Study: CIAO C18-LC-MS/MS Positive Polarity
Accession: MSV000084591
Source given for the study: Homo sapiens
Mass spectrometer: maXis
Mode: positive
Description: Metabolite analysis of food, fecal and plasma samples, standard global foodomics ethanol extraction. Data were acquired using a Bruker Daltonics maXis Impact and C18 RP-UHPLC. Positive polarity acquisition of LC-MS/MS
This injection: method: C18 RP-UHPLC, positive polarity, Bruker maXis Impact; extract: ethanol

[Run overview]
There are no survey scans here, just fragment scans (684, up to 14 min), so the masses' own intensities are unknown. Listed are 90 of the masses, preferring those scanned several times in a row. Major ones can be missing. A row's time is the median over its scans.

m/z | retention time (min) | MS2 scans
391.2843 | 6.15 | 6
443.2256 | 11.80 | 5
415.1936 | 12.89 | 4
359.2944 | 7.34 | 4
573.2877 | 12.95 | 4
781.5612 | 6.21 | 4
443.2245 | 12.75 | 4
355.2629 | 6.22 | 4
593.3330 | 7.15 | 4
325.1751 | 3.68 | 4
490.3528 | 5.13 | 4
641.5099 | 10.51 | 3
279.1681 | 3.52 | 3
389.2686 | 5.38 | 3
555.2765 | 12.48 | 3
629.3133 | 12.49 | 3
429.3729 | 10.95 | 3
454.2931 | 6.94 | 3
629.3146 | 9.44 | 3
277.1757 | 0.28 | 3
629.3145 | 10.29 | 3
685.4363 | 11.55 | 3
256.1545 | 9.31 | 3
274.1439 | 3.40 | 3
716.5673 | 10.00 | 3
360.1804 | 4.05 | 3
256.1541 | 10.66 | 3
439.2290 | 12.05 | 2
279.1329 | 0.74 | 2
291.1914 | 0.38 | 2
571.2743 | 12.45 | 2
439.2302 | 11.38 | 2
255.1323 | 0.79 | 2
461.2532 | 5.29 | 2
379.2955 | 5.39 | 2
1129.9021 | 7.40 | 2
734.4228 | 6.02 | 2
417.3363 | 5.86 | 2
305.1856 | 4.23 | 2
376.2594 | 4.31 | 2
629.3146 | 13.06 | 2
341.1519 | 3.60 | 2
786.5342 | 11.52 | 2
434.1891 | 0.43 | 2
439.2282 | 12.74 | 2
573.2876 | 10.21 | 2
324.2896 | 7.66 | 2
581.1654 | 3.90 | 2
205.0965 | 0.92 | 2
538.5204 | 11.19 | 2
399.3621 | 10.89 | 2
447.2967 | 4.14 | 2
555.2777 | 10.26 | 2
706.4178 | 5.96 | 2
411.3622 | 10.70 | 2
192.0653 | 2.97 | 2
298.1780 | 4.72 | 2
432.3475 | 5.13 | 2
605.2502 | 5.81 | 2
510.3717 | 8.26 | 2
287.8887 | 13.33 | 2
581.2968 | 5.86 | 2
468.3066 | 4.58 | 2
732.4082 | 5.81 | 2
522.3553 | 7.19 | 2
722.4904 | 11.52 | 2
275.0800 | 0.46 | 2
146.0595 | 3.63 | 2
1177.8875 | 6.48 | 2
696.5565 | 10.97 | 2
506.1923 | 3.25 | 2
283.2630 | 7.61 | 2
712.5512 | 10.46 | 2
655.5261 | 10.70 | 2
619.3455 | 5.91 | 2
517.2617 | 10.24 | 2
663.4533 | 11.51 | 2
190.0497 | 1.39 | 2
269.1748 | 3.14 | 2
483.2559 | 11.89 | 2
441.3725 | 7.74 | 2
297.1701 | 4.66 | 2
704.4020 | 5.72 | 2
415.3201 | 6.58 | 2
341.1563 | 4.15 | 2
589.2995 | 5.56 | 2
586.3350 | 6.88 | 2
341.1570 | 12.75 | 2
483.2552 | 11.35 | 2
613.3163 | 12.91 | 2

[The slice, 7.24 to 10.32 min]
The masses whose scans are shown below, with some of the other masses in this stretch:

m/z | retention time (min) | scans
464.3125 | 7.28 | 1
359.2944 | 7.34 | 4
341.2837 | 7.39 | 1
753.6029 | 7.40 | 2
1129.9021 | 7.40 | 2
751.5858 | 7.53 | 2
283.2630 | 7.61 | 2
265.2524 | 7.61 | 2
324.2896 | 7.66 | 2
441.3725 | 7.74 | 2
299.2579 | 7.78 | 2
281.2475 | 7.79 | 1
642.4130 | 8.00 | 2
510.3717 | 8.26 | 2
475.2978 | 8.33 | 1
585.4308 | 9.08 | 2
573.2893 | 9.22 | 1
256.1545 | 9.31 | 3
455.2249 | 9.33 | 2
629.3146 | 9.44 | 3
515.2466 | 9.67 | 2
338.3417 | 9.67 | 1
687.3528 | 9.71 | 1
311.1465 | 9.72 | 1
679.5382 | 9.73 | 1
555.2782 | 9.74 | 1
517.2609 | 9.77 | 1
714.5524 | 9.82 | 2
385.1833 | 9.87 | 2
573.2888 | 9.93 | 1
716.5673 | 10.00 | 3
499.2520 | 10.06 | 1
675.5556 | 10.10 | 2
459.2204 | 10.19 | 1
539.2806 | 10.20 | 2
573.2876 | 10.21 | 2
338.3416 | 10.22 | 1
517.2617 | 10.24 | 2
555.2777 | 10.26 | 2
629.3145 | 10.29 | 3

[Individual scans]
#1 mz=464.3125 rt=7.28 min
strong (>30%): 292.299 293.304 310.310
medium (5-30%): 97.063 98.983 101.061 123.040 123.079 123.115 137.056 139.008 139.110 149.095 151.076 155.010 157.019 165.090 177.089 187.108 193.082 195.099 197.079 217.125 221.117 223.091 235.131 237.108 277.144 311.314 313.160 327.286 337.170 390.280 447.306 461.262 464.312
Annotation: Tentatively the lipid LPE O-18:2 (C23H46NO6P, [M+H]+).
Fragment ions: 464.312: C23H47NO6P+ (precursor); 310.310: C20H40NO+; 292.299: C20H38N+; 235.131: C14H19O3+; 221.117: C13H17O3+; 165.090: C10H13O2+; 155.010: C3H8O5P+; 149.095: C10H13O+

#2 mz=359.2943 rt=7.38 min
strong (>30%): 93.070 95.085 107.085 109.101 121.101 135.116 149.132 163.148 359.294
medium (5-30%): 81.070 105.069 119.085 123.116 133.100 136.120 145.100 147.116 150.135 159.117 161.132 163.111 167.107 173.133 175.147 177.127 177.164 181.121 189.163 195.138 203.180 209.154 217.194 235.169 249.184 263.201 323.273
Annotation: The ion is C24H39O2+. Likely class: Steroids and steroid derivatives.
Fragment ions: 359.294: C24H39O2+ (precursor); 323.273: C24H35+; 249.184: C16H25O2+; 235.169: C15H23O2+; 217.194: C16H25+; 209.154: C13H21O2+; 195.138: C12H19O2+; 189.163: C14H21+; 181.121: C11H17O2+; 177.164: C13H21+; 177.127: C12H17O+; 175.147: C13H19+; 173.133: C13H17+; 167.107: C10H15O2+; 163.148: C12H19+; 163.111: C11H15O+; 161.132: C12H17+; 159.117: C12H15+; 149.132: C11H17+; 147.116: C11H15+; 145.100: C11H13+; 135.116: C10H15+; 133.100: C10H13+; 123.116: C9H15+; 119.085: C9H11+; 109.101: C8H13+; 107.085: C8H11+; 105.069: C8H9+; 95.085: C7H11+; 93.070: C7H9+; 81.070: C6H9+

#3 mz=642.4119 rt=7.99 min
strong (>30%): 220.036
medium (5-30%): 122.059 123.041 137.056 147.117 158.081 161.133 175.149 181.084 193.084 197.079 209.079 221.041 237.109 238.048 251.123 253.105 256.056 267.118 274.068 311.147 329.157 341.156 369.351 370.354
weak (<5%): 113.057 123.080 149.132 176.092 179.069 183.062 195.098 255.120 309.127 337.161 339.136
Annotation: Low-mass fragments fit 158.081 C7H12NO3+, 147.117 C11H15+, 122.059 C7H8NO+.

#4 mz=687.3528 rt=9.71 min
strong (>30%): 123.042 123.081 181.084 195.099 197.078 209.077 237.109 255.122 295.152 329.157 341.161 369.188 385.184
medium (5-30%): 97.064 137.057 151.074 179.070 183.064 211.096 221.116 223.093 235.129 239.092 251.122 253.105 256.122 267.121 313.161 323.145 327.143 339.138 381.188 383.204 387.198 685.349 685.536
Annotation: Low-mass fragments fit 97.064 C6H9O+.

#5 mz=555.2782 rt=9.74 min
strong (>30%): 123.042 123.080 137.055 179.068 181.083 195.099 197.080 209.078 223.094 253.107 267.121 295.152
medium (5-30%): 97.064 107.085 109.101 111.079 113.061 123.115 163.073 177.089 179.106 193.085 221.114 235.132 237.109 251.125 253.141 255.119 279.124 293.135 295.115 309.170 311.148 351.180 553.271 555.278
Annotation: Low-mass fragments fit 109.101 C8H13+, 107.085 C8H11+, 97.064 C6H9O+.

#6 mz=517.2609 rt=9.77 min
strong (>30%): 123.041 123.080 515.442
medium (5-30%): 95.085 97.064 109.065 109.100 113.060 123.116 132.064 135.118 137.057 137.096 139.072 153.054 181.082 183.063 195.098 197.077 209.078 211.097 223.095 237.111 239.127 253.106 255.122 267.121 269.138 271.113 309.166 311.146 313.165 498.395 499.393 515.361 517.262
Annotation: Low-mass fragments fit 153.054 C8H9O3+, 132.064 C5H10NO3+, 123.116 C9H15+, 113.060 C6H9O2+, 109.065 C7H9O+, 95.085 C7H11+.

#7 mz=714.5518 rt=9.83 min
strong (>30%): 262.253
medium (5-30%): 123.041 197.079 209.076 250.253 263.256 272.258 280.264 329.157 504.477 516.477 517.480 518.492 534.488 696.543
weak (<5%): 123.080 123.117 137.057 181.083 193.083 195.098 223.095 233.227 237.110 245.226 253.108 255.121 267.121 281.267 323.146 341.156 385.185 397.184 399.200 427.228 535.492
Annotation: Tentatively the lipid HexCer 34:2;O3 (C40H75NO9, [M+H]+).
Fragment ions: 534.488: C34H64NO3+; 518.492: C34H64NO2+; 516.477: C34H62NO2+; 504.477: C33H62NO2+; 329.157: C16H25O7+; 272.258: C16H34NO2+; 262.253: C18H32N+; 255.121: C13H19O5+; 245.226: C18H29+

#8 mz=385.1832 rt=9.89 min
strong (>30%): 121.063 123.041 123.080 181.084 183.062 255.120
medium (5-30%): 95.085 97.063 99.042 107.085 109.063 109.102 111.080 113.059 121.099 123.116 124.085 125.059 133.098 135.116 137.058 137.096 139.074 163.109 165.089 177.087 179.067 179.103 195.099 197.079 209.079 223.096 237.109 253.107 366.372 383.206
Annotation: Low-mass fragments fit 137.096 C9H13O+, 135.116 C10H15+, 123.116 C9H15+, 111.080 C7H11O+, 107.085 C8H11+, 95.085 C7H11+.

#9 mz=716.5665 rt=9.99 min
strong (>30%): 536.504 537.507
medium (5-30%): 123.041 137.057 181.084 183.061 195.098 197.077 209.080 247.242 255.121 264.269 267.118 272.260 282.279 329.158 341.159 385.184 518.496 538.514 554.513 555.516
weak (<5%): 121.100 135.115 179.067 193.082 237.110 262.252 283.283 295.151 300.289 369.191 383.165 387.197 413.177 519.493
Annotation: The ion is C40H78NO9+.

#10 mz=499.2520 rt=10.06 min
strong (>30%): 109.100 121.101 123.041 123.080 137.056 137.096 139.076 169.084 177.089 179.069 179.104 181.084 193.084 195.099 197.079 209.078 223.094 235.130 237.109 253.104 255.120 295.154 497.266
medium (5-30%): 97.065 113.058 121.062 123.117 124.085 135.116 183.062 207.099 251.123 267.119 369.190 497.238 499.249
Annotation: Tentative composition C23H40NaO10+.
Fragment ions: 499.249: C23H40NaO10+ (precursor); 369.190: C19H29O7+; 295.154: C16H23O5+; 267.119: C12H20NaO5+; 255.120: C11H20NaO5+; 253.104: C11H18NaO5+; 237.109: C11H18NaO4+; 235.130: C12H20NaO3+; 207.099: C10H16NaO3+; 195.099: C9H16NaO3+; 193.084: C11H13O3+; 183.062: C7H12NaO4+; 181.084: C8H14NaO3+; 179.104: C9H16NaO2+; 179.069: C10H11O3+; 177.089: C9H14NaO2+; 169.084: C9H13O3+; 139.076: C8H11O2+; 137.096: C9H13O+; 135.116: C10H15+; 123.117: C9H15+; 121.062: C6H10NaO+; 113.058: C6H9O2+; 109.100: C8H13+; 97.065: C6H9O+

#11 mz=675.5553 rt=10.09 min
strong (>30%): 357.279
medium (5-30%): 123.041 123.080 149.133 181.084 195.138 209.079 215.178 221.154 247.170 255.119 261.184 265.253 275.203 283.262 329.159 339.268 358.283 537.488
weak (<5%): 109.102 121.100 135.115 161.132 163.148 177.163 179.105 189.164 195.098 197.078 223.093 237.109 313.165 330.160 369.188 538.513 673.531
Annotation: C42H75O6+; most likely C42H74O6 as [M+H]+. No structure assigned. Likely class: Steroids and steroid derivatives. This scan alone may not settle the call.
Candidates for C42H74O6 [M+H]+, with the chance of each: CCCCCCC(O)CCCCCCCCCCC(=O)OC1CCC2(C)C(CCC3C2CC(O)C2(C)C(C(C)CCC(=O)O)CCC32)C1 (in silico), p=0.07; CCCCCCC(O)CCCCCCCCCCC(=O)OC1CCC2(C)C(C1)CC(O)C1C2CCC2(C)C(C(C)CCC(=O)O)CCC12 (in silico), p=0.05; not listed, p=0.88
Fragment ions: 537.488: C34H65O4+; 357.279: C24H37O2+; 339.268: C24H35O+; 283.262: C18H35O2+; 261.184: C17H25O2+; 221.154: C14H21O2+; 215.178: C16H23+; 161.132: C12H17+; 149.133: C11H17+; 135.115: C10H15+

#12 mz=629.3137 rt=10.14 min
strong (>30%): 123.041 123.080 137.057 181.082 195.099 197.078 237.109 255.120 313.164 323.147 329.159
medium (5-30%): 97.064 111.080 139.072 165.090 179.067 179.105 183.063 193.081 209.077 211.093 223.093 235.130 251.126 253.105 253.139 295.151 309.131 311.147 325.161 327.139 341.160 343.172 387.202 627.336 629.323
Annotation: Low-mass fragments fit 111.080 C7H11O+, 97.064 C6H9O+.

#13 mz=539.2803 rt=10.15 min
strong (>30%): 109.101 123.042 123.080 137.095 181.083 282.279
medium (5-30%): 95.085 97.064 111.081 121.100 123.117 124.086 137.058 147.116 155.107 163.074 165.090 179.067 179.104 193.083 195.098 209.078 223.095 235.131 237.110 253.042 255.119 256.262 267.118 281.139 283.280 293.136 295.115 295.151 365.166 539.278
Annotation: Low-mass fragments fit 147.116 C11H15+, 123.117 C9H15+, 109.101 C8H13+, 97.064 C6H9O+, 95.085 C7H11+.

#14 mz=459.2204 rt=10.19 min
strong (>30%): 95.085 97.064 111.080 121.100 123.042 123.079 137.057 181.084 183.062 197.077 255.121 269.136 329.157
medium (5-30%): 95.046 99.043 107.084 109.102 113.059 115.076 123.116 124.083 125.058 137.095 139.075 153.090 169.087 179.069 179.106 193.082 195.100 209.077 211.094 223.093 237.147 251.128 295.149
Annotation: Tentative composition C20H36NaO10+. Another ion of the same compound would help confirm this.
Fragment ions: 329.157: C14H26NaO7+; 269.136: C12H22NaO5+; 237.147: C14H21O3+; 223.093: C10H16NaO4+; 211.094: C9H16NaO4+; 193.082: C9H14NaO3+; 183.062: C7H12NaO4+; 181.084: C8H14NaO3+; 179.106: C11H15O2+; 179.069: C10H11O3+; 153.090: C9H13O2+; 139.075: C8H11O2+; 125.058: C7H9O2+; 123.116: C9H15+; 113.059: C6H9O2+; 111.080: C7H11O+; 109.102: C8H13+; 97.064: C6H9O+; 95.085: C7H11+; 95.046: C4H8NaO+

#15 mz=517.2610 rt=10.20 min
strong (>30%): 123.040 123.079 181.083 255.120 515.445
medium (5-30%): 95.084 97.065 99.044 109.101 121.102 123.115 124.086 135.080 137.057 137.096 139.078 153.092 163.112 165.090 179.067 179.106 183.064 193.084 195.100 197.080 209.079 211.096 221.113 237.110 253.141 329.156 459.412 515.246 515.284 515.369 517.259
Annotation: Low-mass fragments fit 135.080 C9H11O+, 124.086 C6H10N3+, 109.101 C8H13+, 99.044 C5H7O2+, 97.065 C6H9O+.

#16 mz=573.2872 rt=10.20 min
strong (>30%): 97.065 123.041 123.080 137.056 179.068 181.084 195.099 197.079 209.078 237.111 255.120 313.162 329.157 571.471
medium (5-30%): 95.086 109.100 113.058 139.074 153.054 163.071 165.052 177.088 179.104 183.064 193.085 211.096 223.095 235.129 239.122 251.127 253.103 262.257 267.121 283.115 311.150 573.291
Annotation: Low-mass fragments fit 153.054 C8H9O3+, 97.065 C6H9O+, 95.086 C7H11+.

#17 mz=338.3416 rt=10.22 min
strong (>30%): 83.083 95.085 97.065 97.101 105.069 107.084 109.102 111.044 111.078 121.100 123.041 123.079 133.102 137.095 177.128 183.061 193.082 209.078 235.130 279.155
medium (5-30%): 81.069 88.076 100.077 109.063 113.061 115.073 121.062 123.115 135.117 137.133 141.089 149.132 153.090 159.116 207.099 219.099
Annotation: Tentative composition C22H44NO+. This spectrum alone may not be enough to confirm it.

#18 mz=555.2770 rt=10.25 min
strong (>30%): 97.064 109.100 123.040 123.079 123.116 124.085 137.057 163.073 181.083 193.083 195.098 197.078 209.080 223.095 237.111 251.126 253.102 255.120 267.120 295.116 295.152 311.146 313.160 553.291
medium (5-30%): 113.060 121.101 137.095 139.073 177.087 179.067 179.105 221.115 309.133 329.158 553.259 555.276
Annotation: Low-mass fragments fit 109.100 C8H13+, 97.064 C6H9O+.

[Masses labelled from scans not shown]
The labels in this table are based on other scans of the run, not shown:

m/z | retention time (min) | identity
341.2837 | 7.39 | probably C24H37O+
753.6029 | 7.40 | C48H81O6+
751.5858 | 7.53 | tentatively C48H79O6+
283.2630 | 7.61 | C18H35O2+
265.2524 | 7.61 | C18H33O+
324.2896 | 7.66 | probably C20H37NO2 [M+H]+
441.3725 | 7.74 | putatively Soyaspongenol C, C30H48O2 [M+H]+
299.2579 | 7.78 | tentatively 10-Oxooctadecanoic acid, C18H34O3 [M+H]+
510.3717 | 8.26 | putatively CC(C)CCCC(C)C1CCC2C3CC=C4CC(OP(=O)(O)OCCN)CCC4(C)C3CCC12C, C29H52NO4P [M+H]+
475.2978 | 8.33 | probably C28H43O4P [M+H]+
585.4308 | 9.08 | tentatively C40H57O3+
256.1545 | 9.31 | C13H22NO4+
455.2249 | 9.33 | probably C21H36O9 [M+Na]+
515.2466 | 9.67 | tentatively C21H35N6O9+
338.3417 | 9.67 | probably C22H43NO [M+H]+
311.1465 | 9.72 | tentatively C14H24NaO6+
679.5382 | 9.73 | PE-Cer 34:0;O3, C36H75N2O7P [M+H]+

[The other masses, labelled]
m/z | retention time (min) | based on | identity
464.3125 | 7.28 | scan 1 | tentatively LPE O-18:2, C23H46NO6P [M+H]+
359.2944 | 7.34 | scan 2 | C24H39O2+
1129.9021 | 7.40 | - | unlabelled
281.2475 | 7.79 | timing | probably [M+H-H2O]+ of the molecule that gives 299.2579 (tentatively 10-Oxooctadecanoic acid)
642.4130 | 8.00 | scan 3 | unlabelled
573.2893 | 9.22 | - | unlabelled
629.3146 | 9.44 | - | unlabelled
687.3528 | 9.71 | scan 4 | unlabelled
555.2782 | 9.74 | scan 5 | unlabelled
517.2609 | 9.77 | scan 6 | unlabelled
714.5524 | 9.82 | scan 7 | tentatively HexCer 34:2;O3, C40H75NO9 [M+H]+
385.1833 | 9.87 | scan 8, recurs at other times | unlabelled (perhaps background, or a peak's tail)
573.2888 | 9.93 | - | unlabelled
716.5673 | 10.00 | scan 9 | probably C40H78NO9+
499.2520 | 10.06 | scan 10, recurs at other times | tentatively C23H40NaO10+ (perhaps background, or a peak's tail)
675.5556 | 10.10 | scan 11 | probably C42H74O6 [M+H]+
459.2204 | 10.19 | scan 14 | tentatively C20H36NaO10+
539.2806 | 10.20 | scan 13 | unlabelled
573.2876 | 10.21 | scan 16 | unlabelled
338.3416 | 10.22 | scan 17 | tentatively C22H44NO+
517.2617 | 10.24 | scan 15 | unlabelled
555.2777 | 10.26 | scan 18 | unlabelled
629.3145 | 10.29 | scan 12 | unlabelled

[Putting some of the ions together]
- At 7.78 min, 2 masses probably come from one molecule, tentatively 10-Oxooctadecanoic acid (C18H34O3): 299.2579 [M+H]+ and 281.2475 [M+H-H2O]+.